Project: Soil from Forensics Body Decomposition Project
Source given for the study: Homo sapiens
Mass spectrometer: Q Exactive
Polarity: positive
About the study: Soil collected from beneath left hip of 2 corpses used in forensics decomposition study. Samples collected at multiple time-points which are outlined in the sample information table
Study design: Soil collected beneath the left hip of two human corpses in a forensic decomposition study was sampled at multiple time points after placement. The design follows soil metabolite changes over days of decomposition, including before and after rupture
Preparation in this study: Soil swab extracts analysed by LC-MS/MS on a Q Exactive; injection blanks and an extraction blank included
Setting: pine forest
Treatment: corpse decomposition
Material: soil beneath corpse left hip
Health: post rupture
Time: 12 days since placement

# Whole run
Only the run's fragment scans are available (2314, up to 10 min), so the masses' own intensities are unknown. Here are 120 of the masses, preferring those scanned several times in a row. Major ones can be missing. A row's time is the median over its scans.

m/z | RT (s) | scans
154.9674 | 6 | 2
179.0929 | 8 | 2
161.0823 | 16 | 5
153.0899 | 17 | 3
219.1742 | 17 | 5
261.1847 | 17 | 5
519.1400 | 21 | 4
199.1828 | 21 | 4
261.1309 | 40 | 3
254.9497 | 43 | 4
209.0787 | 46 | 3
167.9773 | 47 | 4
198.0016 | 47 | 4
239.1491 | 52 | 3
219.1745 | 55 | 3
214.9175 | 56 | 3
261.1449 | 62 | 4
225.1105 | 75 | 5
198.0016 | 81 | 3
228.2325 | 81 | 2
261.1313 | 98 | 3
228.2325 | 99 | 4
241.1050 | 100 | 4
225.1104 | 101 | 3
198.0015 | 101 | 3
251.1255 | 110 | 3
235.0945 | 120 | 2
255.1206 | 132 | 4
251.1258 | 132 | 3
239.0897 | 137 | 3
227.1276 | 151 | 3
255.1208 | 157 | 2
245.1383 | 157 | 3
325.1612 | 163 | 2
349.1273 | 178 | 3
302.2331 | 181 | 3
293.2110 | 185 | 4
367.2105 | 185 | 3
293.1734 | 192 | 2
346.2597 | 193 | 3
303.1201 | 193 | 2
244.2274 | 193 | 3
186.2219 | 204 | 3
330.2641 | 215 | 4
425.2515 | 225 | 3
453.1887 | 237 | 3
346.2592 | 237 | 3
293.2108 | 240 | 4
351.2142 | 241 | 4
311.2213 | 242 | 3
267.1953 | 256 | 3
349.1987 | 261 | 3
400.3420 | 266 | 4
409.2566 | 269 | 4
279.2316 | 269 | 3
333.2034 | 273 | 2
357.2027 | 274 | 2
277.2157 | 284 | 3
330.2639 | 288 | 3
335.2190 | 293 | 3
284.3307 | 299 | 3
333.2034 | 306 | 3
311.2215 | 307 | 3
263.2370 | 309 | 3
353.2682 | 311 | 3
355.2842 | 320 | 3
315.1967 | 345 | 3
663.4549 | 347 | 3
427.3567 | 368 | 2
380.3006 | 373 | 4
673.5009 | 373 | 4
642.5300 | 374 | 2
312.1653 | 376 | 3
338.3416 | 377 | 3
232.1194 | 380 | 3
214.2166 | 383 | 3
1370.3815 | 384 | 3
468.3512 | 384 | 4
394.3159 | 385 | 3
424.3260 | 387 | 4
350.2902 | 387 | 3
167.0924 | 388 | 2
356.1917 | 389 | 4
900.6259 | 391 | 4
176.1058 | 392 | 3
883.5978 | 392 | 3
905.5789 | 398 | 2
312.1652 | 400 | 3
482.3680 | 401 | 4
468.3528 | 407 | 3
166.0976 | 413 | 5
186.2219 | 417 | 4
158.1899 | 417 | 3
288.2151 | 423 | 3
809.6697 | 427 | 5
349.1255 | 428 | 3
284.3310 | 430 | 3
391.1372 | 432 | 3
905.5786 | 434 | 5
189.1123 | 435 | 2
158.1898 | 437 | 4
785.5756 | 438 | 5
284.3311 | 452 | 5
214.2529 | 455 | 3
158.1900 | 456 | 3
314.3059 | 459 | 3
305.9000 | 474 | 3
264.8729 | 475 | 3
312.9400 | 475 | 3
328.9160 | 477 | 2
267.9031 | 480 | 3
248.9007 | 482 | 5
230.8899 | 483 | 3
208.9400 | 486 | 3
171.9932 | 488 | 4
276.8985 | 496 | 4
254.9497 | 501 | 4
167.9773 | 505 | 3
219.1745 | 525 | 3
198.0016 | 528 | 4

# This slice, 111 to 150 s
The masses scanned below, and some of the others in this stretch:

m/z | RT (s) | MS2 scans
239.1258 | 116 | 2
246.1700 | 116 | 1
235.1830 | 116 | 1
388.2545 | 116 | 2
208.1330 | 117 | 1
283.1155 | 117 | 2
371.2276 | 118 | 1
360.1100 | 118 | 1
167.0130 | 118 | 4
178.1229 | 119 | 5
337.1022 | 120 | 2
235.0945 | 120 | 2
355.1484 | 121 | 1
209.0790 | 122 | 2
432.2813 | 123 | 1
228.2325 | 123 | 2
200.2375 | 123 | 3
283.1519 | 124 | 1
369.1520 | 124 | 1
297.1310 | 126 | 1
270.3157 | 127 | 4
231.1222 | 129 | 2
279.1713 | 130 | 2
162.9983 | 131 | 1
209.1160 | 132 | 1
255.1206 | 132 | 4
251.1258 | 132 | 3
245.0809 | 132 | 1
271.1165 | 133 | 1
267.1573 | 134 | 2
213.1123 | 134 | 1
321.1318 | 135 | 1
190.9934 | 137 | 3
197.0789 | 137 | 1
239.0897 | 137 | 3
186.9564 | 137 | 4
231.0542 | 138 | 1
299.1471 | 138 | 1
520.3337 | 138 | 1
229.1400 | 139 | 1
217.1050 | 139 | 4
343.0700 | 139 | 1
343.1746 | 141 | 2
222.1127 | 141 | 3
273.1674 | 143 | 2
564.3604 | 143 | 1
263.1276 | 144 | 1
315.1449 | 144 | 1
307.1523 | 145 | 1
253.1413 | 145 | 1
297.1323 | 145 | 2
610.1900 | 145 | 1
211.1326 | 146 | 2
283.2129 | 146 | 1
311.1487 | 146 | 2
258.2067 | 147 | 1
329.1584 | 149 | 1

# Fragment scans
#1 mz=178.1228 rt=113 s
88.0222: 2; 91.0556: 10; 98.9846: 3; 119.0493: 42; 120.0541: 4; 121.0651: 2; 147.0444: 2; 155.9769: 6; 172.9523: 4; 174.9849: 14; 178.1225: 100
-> Composition C11H16NO+; not identified further.
Peaks: 178.1225: precursor | 121.0651: C8H9O+ (loss of C3H7N) | 119.0493: C8H7O+ (loss of C3H9N)

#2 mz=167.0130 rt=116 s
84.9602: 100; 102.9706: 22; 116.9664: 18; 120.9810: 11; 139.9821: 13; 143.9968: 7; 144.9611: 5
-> Reads as inorganic or metal-containing ion.

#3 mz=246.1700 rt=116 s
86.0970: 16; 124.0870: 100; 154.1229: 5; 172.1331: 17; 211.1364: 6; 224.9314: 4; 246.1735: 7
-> Composition C12H24NO4+; not identified further. This scan alone may not settle the call.

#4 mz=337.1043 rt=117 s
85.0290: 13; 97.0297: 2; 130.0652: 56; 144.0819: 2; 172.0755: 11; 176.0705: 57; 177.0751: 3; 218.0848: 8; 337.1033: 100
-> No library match. No formula scored well. Fragments with one fitting formula: 130.0652 C9H8N+, 85.0290 C4H5O2+. Commonly read as 130.0652 (indole methylene), though other structures fit.

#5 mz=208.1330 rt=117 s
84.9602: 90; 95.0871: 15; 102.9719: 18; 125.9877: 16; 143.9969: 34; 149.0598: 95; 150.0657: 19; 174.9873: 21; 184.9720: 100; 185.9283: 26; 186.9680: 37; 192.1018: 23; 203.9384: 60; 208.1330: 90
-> Ion formula probably C12H18NO2+. Some main peaks are unassigned, so the spectrum may be mixed.

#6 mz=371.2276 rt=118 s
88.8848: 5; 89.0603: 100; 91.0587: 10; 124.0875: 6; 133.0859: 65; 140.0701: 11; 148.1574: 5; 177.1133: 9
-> [M+H]+ of C16H34O9: Octaethylene glycol, OCCOCCOCCOCCOCCOCCOCCOCCO. Likely class: Organooxygen compounds.
Peaks: 177.1133: C8H17O4+ | 133.0859: C6H13O3+ | 89.0603: C4H9O2+
Possible structures for C16H34O9 [M+H]+ (probability): Octaethylene glycol, OCCOCCOCCOCCOCCOCCOCCOCCO: 0.90 | other: 0.10

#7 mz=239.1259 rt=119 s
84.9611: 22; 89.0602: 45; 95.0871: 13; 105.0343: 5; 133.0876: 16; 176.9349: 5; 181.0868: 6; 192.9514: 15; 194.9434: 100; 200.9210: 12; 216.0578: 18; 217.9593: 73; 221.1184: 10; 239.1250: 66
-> Ion formula probably C11H20NaO4+. This spectrum alone may not be enough to confirm it. Some main peaks are unassigned, so the spectrum may be mixed.

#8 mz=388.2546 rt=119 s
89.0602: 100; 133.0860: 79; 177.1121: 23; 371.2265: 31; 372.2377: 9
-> Elutes with scan 6, and together they fit one molecule, C16H34O9, as [M+H]+ there and [M+NH4]+ here. [M+NH4]+ of C16H34O9: Octaethylene glycol, OCCOCCOCCOCCOCCOCCOCCOCCO. Likely class: Organooxygen compounds.
Peaks: 371.2265: C16H35O9+ (loss of NH3) | 177.1121: C8H17O4+ | 133.0860: C6H13O3+ | 89.0602: C4H9O2+
Possible structures for C16H34O9 [M+NH4]+ (probability): Octaethylene glycol, OCCOCCOCCOCCOCCOCCOCCOCCO: 0.90 | other: 0.10

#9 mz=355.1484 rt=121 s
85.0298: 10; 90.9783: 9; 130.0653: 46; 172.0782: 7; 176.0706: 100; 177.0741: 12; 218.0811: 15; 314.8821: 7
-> C16H23N2O7+; most likely C16H22N2O7 as [M+H]+. No structure assigned. This scan alone may not settle the call.
Peaks: 218.0811: C12H12NO3+ | 176.0706: C10H10NO2+ | 130.0653: C9H8N+

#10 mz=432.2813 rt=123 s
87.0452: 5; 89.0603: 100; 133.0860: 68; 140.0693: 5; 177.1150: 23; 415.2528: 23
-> Composition C18H42NO10+; not identified further. Likely class: Organooxygen compounds.
Peaks: 415.2528: C18H39O10+ (loss of NH3) | 177.1150: C11H15NO+• | 133.0860: C6H13O3+ | 89.0603: C4H9O2+ | 87.0452: C4H7O2+

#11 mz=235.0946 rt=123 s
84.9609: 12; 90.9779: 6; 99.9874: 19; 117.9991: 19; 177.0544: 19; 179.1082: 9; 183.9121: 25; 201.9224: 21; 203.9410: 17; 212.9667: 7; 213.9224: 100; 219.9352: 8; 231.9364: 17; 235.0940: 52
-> Ion formula probably C11H16NaO4+. This ion alone may not settle the call. Some main peaks are unassigned, so the spectrum may be mixed.

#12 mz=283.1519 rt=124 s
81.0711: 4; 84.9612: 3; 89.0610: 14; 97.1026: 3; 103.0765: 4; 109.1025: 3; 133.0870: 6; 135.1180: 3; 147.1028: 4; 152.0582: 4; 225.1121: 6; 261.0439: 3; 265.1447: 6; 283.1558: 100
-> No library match. No formula scored well. Fragments with one fitting formula: 147.1028 C7H15O3+, 133.0870 C6H13O3+, 103.0765 C5H11O2+, 81.0711 C6H9+. Commonly read as 133.0870 (polyethylene glycol unit), though other structures fit.

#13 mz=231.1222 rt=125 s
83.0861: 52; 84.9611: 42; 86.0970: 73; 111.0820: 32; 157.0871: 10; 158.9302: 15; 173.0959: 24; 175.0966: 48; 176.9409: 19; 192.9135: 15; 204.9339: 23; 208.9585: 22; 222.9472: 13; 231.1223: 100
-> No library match. No formula scored well. Fragments with one fitting formula: 157.0871 C8H13O3+, 86.0970 C5H12N+, 83.0861 C6H11+. Commonly read as 86.0970 (leucine or isoleucine immonium), though other structures fit.

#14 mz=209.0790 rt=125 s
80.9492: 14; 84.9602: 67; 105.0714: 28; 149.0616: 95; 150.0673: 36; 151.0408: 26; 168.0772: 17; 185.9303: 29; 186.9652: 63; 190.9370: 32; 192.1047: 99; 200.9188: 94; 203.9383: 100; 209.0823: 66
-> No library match. No formula scored well.

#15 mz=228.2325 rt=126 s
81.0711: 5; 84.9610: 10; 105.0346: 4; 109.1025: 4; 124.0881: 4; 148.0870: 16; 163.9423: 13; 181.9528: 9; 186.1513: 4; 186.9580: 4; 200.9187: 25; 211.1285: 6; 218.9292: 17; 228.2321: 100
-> Ion formula probably C14H30NO+. This spectrum alone may not be enough to confirm it.

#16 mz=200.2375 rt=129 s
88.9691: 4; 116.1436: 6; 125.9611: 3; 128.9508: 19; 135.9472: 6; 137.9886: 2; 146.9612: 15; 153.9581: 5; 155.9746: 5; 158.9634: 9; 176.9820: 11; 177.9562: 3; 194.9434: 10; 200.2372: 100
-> Reads as inorganic or metal-containing ion.

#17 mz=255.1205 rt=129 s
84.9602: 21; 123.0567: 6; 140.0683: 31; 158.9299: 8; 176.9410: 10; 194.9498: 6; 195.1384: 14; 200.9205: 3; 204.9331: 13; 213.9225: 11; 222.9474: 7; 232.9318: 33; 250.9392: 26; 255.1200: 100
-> Ion formula probably C11H20NaO5+. This spectrum alone may not be enough to confirm it. Some main peaks are unassigned, so the spectrum may be mixed.

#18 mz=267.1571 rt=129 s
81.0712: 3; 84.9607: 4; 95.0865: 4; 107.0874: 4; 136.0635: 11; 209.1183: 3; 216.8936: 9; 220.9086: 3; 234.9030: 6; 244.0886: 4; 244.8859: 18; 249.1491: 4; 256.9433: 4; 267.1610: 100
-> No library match. No formula scored well. Fragments with one fitting formula: 95.0865 C7H11+.

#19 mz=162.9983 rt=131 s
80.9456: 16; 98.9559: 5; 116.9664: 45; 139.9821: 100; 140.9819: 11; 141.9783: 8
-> Reads as inorganic or metal-containing ion.

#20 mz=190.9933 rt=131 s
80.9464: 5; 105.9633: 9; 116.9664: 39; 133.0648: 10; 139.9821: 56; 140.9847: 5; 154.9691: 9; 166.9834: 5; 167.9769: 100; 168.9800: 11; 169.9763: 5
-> Reads as inorganic or metal-containing ion.

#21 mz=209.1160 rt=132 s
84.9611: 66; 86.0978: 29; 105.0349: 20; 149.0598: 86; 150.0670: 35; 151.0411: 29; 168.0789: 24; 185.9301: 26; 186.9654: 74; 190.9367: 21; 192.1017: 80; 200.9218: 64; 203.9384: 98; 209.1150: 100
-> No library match. No formula scored well.

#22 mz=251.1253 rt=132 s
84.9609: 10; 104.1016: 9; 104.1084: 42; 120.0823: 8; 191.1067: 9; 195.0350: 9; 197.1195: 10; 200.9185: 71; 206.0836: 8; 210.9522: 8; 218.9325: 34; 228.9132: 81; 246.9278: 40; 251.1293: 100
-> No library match. No formula scored well.

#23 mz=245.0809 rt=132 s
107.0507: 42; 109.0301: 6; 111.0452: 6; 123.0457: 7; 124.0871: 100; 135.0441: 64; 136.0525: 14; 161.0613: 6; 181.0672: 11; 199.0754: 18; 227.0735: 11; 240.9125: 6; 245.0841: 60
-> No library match. No formula scored well. Neutral losses: CH2O2 to 199.0754. Fragments with one fitting formula: 111.0452 C6H7O2+.

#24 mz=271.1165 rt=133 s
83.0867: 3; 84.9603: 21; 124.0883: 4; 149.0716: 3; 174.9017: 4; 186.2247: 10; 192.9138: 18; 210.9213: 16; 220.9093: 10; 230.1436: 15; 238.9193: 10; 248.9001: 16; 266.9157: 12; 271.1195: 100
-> Reads as inorganic or metal-containing ion.

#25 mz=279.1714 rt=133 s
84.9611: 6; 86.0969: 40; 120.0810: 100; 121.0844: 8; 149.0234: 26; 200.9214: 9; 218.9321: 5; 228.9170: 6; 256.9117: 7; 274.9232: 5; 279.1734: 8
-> [M+H]+ of C15H22N2O3; a weak lead is H-Phe-Leu-OH, CC(C)CC(NC(=O)C(N)Cc1ccccc1)C(=O)O or something close to it. Likely class: Carboxylic acids and derivatives. This scan alone may not settle the call.
Peaks: 279.1734: precursor | 149.0234: C8H5O3+ | 120.0810: C8H10N+ | 86.0969: C5H12N+

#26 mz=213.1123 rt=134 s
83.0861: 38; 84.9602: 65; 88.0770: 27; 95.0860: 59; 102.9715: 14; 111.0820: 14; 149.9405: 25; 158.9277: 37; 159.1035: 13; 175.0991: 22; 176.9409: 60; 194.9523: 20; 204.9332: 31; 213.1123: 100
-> Ion formula probably C11H17O4+. Some main peaks are unassigned, so the spectrum may be mixed.

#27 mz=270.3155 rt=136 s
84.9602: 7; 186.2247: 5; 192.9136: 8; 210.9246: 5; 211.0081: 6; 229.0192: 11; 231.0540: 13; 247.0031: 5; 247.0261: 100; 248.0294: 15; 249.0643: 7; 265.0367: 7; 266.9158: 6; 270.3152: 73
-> Ion formula probably C18H40N+. This scan alone may not settle the call. Some main peaks are unassigned, so the spectrum may be mixed.

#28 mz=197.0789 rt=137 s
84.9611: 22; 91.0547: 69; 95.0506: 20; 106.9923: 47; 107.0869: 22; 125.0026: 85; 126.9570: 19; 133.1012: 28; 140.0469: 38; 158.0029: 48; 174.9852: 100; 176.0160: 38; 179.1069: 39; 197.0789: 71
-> Ion formula probably C8H14NaO4+. Some main peaks are unassigned, so the spectrum may be mixed.

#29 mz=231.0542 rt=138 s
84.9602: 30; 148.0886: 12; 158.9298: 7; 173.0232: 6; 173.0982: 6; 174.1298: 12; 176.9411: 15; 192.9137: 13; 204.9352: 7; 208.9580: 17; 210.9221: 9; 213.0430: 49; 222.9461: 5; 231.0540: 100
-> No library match. No formula scored well. Neutral losses: H2O to 213.0430.

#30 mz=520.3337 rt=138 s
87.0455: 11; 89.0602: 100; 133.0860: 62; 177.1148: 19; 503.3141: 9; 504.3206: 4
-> Neutral formula C22H46O12 ([M+NH4]+); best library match undecaethylene glycol, SMILES O(CCOCCO)CCOCCOCCOCCOCCOCCOCCOCCOCCO. Regioisomers cannot be ruled out by MS2. Class: Organooxygen compounds.
Peaks: 177.1148: C11H15NO+• | 133.0860: C6H13O3+ | 89.0602: C4H9O2+

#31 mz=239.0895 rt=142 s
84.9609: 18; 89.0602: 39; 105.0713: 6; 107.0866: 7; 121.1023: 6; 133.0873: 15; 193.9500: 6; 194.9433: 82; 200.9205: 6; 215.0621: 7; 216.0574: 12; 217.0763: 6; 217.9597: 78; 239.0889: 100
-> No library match. No formula scored well. Fragments with one fitting formula: 133.0873 C6H13O3+, 107.0866 C8H11+, 89.0602 C4H9O2+. Commonly read as 133.0873 (polyethylene glycol unit), 89.0602 (polyethylene glycol unit), though other structures fit.

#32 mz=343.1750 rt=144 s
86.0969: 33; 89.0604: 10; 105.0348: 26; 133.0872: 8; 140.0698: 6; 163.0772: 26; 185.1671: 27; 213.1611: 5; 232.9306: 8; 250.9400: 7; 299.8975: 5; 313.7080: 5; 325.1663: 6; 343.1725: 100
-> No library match. No formula scored well. Neutral losses: H2O to 325.1663. Fragments with one fitting formula: 133.0872 C6H13O3+, 89.0604 C4H9O2+, 86.0969 C5H12N+. Commonly read as 133.0872 (polyethylene glycol unit), 89.0604 (polyethylene glycol unit), 86.0969 (leucine or isoleucine immonium), though other structures fit.

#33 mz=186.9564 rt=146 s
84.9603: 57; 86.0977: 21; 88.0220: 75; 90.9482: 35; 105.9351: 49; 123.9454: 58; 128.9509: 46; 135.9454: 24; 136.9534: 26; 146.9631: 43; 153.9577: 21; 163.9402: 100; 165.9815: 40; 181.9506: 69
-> Reads as inorganic or metal-containing ion.

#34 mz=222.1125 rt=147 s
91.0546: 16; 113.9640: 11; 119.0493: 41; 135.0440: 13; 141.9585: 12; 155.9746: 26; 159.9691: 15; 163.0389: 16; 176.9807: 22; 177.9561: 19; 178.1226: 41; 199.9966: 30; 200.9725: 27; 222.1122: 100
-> Composition C12H16NO3+; not identified further.

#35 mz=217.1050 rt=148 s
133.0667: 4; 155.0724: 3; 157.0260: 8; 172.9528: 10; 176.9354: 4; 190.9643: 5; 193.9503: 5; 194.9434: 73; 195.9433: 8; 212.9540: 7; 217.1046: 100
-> Reads as inorganic or metal-containing ion.

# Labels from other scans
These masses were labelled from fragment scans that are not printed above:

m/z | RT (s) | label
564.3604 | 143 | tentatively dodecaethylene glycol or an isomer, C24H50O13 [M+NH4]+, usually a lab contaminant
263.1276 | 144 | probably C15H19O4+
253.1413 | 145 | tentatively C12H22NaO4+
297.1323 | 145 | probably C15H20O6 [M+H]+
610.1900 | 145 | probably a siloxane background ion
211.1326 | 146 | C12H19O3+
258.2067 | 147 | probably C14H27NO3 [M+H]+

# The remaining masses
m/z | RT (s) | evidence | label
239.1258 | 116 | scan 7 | tentatively C11H20NaO4+ (the spectrum may be mixed)
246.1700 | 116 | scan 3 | probably C12H24NO4+
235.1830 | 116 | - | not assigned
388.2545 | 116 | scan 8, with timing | probably [M+NH4]+ of the molecule that gives 371.2276 (Octaethylene glycol), usually a lab contaminant
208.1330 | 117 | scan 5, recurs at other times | tentatively C12H18NO2+ (the spectrum may be mixed) (perhaps background, or a peak's tail)
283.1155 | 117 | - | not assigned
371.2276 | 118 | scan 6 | Octaethylene glycol, C16H34O9 [M+H]+, usually a lab contaminant
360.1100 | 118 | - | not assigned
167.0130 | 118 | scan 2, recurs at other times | probably an inorganic or metal-containing ion (perhaps background, or a peak's tail)
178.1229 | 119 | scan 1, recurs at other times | C11H16NO+ (perhaps background, or a peak's tail)
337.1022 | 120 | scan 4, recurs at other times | not assigned (perhaps background, or a peak's tail)
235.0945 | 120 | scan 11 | tentatively C11H16NaO4+ (the spectrum may be mixed)
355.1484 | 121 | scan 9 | probably C16H22N2O7 [M+H]+
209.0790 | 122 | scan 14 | not assigned
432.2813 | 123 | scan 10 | C18H42NO10+
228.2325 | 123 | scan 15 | tentatively C14H30NO+
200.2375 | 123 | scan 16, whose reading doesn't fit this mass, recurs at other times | not assigned (perhaps background, or a peak's tail)
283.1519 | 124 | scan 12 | not assigned
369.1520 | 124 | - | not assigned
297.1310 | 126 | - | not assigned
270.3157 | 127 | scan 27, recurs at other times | tentatively C18H40N+ (the spectrum may be mixed) (perhaps background, or a peak's tail)
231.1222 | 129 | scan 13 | not assigned
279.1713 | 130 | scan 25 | tentatively H-Phe-Leu-OH or an isomer, C15H22N2O3 [M+H]+
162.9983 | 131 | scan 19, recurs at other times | probably an inorganic or metal-containing ion (perhaps background, or a peak's tail)
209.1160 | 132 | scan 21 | not assigned
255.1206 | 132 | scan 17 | tentatively C11H20NaO5+ (the spectrum may be mixed)
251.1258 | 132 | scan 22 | not assigned
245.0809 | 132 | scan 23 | not assigned
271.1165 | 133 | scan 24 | probably an inorganic or metal-containing ion
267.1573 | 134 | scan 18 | not assigned
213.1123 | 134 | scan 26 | tentatively C11H17O4+ (the spectrum may be mixed)
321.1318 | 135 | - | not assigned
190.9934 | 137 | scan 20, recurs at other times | probably an inorganic or metal-containing ion (perhaps background, or a peak's tail)
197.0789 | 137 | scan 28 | tentatively C8H14NaO4+ (the spectrum may be mixed)
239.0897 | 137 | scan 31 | not assigned
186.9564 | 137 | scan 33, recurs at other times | probably an inorganic or metal-containing ion (perhaps background, or a peak's tail)
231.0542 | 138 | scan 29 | not assigned
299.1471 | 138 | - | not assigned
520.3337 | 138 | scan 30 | putatively undecaethylene glycol, C22H46O12 [M+NH4]+, usually a lab contaminant
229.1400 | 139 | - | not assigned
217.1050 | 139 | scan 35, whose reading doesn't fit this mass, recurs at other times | not assigned (perhaps background, or a peak's tail)
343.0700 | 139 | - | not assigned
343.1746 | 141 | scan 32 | not assigned
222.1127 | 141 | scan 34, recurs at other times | probably C12H16NO3+ (perhaps background, or a peak's tail)
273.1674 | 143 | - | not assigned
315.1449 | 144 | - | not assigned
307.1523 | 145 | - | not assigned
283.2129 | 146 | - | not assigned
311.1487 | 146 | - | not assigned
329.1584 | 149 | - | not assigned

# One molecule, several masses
- At 118 s, 2 masses probably come from one molecule, Octaethylene glycol (C16H34O9), usually a lab contaminant: 371.2276 [M+H]+ and 388.2545 [M+NH4]+.